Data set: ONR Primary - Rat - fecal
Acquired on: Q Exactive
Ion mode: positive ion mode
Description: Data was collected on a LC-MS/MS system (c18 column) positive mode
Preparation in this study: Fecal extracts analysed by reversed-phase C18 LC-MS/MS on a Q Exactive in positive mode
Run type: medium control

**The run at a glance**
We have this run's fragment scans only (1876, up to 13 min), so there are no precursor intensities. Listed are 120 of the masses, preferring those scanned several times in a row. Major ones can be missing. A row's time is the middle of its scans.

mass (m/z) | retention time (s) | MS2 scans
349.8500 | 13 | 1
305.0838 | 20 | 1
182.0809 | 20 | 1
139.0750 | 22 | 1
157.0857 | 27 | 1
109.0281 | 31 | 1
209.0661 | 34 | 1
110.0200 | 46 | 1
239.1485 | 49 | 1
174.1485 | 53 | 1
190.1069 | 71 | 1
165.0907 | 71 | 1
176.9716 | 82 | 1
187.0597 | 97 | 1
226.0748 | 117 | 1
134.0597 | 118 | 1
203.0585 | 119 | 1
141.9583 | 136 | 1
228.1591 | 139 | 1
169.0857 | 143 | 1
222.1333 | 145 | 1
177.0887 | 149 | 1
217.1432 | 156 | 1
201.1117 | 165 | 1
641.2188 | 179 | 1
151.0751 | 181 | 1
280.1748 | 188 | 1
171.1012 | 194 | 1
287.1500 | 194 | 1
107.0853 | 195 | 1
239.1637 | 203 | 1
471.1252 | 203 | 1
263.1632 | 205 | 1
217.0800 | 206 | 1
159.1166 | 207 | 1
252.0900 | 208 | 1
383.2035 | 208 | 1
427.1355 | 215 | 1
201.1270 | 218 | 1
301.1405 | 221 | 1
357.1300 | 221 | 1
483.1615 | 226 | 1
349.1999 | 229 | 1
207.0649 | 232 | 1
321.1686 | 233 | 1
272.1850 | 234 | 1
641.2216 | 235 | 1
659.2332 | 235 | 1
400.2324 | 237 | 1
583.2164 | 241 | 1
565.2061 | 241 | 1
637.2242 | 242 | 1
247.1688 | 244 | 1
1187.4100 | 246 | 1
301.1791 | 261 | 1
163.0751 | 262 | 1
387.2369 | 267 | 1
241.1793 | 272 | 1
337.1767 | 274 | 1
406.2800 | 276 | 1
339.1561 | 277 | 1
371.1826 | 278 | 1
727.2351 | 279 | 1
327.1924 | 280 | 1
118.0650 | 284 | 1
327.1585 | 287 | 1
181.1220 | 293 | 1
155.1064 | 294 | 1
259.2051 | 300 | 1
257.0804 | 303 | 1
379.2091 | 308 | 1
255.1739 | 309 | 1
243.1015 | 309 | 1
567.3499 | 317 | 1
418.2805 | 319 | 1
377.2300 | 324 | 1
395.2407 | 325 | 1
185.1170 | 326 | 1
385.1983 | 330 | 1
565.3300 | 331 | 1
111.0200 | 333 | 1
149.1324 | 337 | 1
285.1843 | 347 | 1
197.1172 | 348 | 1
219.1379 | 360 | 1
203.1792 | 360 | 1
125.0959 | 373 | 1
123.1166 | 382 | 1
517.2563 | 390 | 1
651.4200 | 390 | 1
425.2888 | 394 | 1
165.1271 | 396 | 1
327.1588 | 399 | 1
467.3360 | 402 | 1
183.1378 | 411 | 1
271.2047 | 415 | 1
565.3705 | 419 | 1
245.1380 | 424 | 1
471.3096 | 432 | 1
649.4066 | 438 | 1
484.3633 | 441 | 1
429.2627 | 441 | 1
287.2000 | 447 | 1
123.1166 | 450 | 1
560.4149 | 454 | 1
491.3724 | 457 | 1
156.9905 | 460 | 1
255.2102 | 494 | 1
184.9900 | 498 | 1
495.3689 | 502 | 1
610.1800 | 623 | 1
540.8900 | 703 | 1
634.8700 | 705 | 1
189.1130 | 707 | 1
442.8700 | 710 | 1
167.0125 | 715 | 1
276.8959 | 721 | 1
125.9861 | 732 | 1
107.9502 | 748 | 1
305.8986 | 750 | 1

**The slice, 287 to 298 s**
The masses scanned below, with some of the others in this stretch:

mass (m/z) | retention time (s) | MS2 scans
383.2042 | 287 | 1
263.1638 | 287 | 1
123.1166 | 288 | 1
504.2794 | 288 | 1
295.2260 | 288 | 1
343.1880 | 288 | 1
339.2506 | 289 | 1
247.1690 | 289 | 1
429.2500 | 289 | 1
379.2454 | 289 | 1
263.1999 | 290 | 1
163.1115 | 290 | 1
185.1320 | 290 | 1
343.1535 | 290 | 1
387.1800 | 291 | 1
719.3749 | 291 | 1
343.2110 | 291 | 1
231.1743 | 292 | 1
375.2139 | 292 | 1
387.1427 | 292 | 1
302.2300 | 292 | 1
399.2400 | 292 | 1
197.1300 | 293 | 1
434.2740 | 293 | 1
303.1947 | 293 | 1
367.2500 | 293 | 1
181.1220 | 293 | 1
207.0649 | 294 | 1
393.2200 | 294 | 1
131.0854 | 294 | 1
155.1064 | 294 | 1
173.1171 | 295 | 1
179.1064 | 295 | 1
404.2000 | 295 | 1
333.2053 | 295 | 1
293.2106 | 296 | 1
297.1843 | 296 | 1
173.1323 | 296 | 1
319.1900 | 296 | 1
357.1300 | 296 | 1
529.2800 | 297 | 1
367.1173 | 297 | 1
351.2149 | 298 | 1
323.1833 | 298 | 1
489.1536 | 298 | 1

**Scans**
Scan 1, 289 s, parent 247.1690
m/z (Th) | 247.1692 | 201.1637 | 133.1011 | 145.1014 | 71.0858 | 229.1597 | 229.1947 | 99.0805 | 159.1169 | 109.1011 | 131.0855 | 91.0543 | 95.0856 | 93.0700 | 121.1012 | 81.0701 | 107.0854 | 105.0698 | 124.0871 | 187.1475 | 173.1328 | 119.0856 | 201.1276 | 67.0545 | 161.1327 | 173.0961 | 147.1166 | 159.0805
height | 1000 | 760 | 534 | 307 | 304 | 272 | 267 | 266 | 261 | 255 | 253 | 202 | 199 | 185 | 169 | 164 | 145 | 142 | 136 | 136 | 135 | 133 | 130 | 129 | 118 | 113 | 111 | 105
Peaks explained: 201.1637 C15H21+, 145.1014 C11H13+, 133.1011 C10H13+. Composition C16H23O2+; not identified further.

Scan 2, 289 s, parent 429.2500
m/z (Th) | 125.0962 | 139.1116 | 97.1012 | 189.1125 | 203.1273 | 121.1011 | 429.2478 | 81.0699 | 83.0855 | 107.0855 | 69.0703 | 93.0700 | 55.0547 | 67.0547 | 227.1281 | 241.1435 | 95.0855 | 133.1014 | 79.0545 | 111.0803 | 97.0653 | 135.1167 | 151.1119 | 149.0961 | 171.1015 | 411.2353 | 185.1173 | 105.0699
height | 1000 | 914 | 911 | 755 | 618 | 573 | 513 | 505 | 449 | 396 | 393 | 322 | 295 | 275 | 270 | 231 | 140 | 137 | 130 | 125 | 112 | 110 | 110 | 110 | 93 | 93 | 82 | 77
Fragments with one fitting formula: 139.1116 C9H15O+, 125.0962 C8H13O+, 121.1011 C9H13+, 97.1012 C7H13+, 81.0699 C6H9+.

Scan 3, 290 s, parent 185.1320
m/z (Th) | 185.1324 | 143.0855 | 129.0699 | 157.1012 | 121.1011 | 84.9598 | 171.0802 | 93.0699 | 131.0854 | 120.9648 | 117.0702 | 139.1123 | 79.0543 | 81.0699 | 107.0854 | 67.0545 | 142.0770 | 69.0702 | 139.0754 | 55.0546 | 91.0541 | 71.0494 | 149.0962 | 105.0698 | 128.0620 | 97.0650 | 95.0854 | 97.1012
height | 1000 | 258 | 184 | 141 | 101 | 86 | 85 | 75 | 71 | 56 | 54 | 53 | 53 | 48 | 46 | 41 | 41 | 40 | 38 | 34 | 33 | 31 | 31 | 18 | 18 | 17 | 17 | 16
Assigned ions: 157.1012 C12H13+, 143.0855 C11H11+, 129.0699 C10H9+. Composition C14H17+; not identified further.

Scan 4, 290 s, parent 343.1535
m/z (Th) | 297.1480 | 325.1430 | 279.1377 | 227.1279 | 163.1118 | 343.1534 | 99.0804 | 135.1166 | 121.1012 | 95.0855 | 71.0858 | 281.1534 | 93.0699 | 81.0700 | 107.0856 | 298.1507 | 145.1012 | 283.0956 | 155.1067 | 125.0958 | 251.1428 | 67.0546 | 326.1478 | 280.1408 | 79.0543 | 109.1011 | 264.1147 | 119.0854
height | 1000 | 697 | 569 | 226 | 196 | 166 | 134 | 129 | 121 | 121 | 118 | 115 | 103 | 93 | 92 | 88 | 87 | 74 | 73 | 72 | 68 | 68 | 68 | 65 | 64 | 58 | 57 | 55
Peaks explained: 325.1430 C20H21O4+, 297.1480 C19H21O3+, 279.1377 C19H19O2+, 227.1279 C12H19O4+, 163.1118 C11H15O+, 99.0804 C6H11O+. Composition C20H23O5+; not identified further.

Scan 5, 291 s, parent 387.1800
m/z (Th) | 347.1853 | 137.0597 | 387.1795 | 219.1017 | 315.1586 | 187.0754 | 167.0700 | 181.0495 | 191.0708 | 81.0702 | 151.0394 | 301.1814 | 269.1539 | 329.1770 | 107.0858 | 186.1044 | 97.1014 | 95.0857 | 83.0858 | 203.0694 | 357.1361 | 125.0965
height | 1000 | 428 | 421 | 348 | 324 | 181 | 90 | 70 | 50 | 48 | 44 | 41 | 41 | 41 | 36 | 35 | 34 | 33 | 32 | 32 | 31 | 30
Formula candidates: C22H27O6+ 0.82. Assuming C22H27O6+: assigned product ions: 219.1017 C13H15O3+, 137.0597 C8H9O2+.

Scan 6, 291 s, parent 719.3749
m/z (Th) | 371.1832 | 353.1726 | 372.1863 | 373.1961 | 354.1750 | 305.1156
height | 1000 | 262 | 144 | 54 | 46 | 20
Peaks explained: 371.1832 C20H28NaO5+, 353.1726 C20H26NaO4+. Ion formula probably C40H56NaO10+. Class: Prenol lipids.

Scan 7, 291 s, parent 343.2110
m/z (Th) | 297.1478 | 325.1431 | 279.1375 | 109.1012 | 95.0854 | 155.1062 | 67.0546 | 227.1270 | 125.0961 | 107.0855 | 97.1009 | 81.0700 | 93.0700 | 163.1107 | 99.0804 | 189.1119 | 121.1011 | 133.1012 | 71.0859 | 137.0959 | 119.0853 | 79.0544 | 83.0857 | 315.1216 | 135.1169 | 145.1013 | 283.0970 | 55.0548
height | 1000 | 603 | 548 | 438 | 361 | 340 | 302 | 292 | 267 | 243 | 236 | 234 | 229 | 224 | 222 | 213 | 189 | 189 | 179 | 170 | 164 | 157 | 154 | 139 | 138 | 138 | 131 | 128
Peaks explained: 155.1062 C9H15O2+, 109.1012 C8H13+, 95.0854 C7H11+, 67.0546 C5H7+. Ion formula probably C18H31O6+.

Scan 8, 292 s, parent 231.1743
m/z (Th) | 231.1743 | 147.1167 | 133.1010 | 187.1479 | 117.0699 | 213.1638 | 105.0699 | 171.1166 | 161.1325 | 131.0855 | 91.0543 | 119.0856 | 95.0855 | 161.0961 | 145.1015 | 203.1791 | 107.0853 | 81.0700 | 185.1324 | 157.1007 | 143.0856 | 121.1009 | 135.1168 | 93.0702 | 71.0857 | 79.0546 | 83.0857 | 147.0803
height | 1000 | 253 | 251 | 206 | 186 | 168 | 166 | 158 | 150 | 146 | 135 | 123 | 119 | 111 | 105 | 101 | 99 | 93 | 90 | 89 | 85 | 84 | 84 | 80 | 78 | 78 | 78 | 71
Composition C16H23O+; not identified further.

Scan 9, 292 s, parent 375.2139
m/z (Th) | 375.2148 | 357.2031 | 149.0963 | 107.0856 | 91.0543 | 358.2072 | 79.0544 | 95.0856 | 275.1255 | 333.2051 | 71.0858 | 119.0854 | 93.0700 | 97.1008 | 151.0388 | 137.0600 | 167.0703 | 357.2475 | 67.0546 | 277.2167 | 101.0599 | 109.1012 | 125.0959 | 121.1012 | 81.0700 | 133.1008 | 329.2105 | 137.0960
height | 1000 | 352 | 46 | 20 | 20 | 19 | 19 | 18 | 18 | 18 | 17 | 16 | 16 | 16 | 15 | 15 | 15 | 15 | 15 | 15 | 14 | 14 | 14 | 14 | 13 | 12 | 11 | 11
Assigned ions: 357.2031 C20H30NaO4+, 149.0963 C10H13O+. C20H32NaO5+; most likely C20H32O5 as [M+Na]+. No structure assigned.

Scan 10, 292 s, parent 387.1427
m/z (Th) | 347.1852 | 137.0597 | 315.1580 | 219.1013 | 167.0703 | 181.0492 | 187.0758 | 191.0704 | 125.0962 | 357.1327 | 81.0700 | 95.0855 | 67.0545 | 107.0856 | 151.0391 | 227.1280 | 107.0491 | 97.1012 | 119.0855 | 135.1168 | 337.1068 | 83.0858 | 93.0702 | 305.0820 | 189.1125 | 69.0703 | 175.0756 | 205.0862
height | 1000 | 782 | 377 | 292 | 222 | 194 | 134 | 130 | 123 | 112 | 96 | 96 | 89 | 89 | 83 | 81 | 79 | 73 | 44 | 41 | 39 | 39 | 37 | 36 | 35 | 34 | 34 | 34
Neutral losses: CH2O to 357.1327. Composition C21H23O7+; not identified further. A better scan would help confirm this.

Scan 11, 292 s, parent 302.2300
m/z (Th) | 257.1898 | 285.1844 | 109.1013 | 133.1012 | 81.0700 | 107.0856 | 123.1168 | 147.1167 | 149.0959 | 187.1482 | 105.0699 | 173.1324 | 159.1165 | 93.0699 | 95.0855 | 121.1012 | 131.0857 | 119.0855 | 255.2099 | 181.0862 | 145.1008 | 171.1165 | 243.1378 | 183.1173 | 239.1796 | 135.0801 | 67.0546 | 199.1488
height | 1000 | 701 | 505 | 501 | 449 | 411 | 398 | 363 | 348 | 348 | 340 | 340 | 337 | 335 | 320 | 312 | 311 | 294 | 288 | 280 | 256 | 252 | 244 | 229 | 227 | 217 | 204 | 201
Fragments with one fitting formula: 95.0855 C7H11+, 93.0699 C7H9+, 81.0700 C6H9+, 67.0546 C5H7+.

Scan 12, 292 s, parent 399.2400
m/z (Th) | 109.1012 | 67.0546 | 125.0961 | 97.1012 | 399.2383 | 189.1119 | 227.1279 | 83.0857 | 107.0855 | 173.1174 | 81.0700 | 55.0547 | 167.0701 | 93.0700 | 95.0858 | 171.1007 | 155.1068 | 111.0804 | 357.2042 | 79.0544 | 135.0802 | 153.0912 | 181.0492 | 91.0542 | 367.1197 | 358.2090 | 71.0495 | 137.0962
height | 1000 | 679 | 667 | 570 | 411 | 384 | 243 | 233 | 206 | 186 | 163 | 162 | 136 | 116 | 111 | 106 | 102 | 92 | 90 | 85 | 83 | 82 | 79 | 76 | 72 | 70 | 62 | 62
Fragments with one fitting formula: 125.0961 C8H13O+, 109.1012 C8H13+, 97.1012 C7H13+, 83.0857 C6H11+, 67.0546 C5H7+.

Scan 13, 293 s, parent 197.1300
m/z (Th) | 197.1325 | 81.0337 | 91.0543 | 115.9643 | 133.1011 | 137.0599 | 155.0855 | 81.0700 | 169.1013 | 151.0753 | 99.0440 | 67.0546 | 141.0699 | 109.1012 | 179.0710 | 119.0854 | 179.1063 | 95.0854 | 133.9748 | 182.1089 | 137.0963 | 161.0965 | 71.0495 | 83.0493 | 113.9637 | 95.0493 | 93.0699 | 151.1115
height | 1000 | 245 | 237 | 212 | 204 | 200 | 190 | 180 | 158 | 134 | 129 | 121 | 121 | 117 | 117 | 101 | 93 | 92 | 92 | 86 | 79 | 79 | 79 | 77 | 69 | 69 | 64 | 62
Fragments with one fitting formula: 137.0599 C8H9O2+, 133.1011 C10H13+, 91.0543 C7H7+, 81.0700 C6H9+, 81.0337 C5H5O+. Commonly read as 91.0543 (benzyl or tropylium), though other structures fit.

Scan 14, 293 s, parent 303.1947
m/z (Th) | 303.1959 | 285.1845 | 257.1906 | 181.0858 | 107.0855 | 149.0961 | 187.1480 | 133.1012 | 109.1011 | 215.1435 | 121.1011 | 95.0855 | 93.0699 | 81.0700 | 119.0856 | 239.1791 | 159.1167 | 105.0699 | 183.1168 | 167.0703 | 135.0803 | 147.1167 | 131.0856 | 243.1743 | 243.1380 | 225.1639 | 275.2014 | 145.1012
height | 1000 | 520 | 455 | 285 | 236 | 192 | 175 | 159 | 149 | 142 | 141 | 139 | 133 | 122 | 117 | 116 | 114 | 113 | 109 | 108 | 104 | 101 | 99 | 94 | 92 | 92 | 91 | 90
Assigned ions: 285.1845 C19H25O2+, 257.1906 C18H25O+, 181.0858 C10H13O3+. Composition C19H27O3+; not identified further.
Structure candidates for C19H26O3 [M+H]+, most likely first: C=C(C)C1CCC23CCC(CC2=O)CC32OC(=O)CCC12C: 0.08; CC(C)C1CCC23CC4CC(=O)C5OC45C2(C)C(=O)CC13C: 0.08; none of these: 0.84

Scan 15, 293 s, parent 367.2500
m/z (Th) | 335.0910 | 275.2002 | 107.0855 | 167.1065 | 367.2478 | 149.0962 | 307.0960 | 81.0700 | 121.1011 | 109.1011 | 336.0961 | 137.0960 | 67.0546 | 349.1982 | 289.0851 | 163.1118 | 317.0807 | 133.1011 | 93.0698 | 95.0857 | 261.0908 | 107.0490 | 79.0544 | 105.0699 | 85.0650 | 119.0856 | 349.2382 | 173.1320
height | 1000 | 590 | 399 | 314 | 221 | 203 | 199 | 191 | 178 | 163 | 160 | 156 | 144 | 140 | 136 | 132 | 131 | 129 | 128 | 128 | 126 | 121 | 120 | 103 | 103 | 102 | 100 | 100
Fragments with one fitting formula: 149.0962 C10H13O+, 121.1011 C9H13+, 109.1011 C8H13+, 107.0855 C8H11+, 81.0700 C6H9+.

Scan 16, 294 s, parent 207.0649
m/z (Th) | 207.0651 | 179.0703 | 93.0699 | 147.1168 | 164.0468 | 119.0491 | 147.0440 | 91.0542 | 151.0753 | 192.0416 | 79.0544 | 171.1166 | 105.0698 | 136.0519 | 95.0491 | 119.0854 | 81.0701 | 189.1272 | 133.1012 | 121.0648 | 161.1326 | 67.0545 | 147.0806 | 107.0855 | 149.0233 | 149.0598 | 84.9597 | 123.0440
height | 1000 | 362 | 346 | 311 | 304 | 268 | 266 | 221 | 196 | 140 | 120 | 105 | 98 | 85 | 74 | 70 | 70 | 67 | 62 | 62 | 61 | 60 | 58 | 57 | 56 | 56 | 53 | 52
C11H11O4+; most likely C11H10O4 as [M+H]+. No structure assigned.

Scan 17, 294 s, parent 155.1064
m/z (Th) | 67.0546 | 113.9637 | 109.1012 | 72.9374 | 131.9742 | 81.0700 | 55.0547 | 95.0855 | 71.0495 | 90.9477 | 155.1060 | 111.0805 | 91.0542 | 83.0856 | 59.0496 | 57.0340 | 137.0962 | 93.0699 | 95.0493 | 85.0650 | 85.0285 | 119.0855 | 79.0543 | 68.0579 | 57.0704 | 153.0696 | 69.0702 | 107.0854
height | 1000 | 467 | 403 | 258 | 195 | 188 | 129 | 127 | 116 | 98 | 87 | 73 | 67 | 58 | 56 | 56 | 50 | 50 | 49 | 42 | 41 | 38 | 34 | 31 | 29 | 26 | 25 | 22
Peaks explained: 109.1012 C8H13+, 95.0855 C7H11+, 81.0700 C6H9+, 71.0495 C4H7O+, 67.0546 C5H7+, 55.0547 C4H7+. Composition C9H15O2+; not identified further.

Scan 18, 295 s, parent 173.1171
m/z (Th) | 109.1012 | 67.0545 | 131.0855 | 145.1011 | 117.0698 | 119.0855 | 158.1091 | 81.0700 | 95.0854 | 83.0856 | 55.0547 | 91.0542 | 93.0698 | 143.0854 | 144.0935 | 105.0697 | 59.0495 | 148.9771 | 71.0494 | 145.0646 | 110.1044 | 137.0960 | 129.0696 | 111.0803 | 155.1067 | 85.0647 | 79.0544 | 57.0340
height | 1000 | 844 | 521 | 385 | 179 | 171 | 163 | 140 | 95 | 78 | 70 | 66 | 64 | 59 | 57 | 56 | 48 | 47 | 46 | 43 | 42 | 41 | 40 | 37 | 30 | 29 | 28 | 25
Peaks explained: 119.0855 C9H11+, 109.1012 C8H13+, 81.0700 C6H9+, 67.0545 C5H7+. C9H17O3+; most likely C9H16O3 as [M+H]+. No structure assigned.

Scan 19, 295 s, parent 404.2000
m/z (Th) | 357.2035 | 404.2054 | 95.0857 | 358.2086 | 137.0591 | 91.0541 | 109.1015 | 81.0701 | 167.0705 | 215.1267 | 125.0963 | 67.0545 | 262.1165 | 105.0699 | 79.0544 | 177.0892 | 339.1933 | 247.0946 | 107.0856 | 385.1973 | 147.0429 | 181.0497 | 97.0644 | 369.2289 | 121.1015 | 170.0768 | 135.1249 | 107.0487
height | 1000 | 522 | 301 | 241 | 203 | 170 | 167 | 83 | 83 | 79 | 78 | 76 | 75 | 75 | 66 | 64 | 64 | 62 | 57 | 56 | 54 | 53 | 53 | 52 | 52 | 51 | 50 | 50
Fragments with one fitting formula: 167.0705 C9H11O3+, 109.1015 C8H13+, 95.0857 C7H11+, 91.0541 C7H7+, 81.0701 C6H9+. Commonly read as 91.0541 (benzyl or tropylium), though other structures fit. Formula candidates: C21H30N3O3S+ 0.09.

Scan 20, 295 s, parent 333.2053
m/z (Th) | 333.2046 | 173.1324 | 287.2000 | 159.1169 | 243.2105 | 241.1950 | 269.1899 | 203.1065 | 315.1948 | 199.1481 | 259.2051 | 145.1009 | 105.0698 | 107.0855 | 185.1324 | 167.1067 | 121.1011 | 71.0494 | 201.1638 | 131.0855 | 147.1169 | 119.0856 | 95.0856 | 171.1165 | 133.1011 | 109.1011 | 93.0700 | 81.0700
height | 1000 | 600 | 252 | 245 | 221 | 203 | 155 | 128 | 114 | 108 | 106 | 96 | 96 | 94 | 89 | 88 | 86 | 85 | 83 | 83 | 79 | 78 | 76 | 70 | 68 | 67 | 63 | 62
Fragment formulas: 287.2000 C19H27O2+, 173.1324 C13H17+. Composition C20H29O4+; not identified further.

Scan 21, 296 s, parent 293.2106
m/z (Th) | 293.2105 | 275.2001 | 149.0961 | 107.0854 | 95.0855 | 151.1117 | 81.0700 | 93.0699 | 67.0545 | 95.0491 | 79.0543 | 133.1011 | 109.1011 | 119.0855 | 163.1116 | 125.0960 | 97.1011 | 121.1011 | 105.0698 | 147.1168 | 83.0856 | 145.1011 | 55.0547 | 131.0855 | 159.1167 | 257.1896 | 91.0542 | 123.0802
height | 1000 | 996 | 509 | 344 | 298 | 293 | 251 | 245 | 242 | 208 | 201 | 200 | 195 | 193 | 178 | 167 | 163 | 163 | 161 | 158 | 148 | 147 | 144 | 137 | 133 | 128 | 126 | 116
Peaks explained: 275.2001 C18H27O2+, 149.0961 C10H13O+. Composition C18H29O3+; not identified further. Class: Fatty Acyls.

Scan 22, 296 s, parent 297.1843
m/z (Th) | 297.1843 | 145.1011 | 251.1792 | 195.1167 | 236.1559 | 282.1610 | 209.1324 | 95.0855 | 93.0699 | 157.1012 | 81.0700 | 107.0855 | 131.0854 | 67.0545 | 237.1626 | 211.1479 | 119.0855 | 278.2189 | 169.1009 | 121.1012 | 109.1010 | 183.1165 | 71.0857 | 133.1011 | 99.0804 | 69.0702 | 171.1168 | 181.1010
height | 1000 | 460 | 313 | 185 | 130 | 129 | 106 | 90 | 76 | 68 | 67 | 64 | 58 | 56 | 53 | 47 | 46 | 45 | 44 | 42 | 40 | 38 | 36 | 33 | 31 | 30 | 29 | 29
Fragments: 251.1792 C19H23+, 195.1167 C15H15+, 145.1011 C11H13+. Composition C20H25O2+; not identified further.

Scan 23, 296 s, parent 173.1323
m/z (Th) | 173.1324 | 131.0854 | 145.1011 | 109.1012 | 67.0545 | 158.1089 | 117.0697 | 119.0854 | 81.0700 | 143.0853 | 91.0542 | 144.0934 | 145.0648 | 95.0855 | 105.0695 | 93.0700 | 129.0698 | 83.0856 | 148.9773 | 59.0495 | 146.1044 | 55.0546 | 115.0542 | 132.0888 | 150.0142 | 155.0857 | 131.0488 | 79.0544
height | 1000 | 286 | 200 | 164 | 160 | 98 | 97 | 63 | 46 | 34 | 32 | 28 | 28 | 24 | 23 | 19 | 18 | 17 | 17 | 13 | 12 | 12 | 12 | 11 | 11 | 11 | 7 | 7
Fragment formulas: 145.1011 C11H13+, 131.0854 C10H11+, 119.0854 C9H11+, 117.0697 C9H9+, 109.1012 C8H13+, 67.0545 C5H7+. Composition C13H17+; not identified further.

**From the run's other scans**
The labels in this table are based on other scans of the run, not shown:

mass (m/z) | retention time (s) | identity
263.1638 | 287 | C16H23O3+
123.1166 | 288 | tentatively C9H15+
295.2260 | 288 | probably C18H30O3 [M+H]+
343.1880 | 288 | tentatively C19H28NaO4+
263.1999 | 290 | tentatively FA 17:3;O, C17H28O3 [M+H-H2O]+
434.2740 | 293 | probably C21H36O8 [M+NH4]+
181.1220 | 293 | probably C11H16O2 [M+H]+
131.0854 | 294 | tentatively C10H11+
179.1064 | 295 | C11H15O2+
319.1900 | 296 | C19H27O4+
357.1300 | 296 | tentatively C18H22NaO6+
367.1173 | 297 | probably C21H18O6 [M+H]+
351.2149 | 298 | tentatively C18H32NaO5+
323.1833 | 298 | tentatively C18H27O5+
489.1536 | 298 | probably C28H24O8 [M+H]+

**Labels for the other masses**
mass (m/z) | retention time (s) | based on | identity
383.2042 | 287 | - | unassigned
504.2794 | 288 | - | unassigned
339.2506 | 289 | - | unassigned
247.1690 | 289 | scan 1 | C16H23O2+
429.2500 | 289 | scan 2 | unassigned
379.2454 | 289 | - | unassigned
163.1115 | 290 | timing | probably [M+H-H2O]+ of the molecule that gives 181.1220 (C11H16O2)
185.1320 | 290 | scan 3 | C14H17+
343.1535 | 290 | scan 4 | C20H23O5+
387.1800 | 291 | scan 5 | unassigned
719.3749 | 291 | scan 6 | tentatively C40H56NaO10+
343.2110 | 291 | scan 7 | tentatively C18H31O6+
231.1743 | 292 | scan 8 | C16H23O+
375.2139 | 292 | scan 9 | probably C20H32O5 [M+Na]+
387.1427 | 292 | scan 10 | probably C21H23O7+
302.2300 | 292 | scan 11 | unassigned
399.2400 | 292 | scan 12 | unassigned
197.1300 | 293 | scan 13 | unassigned
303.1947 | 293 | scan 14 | C19H27O3+
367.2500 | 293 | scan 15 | unassigned
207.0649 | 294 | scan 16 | probably C11H10O4 [M+H]+
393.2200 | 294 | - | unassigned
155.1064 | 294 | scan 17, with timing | probably [M+H-H2O]+ of the molecule that gives 173.1171 (C9H16O3)
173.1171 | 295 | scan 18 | probably C9H16O3 [M+H]+
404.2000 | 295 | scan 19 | unassigned
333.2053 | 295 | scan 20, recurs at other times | C20H29O4+ (perhaps background, or a peak's tail)
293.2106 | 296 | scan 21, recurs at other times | C18H29O3+ (perhaps background, or a peak's tail)
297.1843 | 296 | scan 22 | C20H25O2+
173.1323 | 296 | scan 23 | C13H17+
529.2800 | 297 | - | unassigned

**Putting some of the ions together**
- At 293 s, 2 masses probably come from one molecule, C11H16O2: 181.1220 [M+H]+ and 163.1115 [M+H-H2O]+.
- At 295 s, 2 masses probably come from one molecule, C9H16O3: 173.1171 [M+H]+ and 155.1064 [M+H-H2O]+.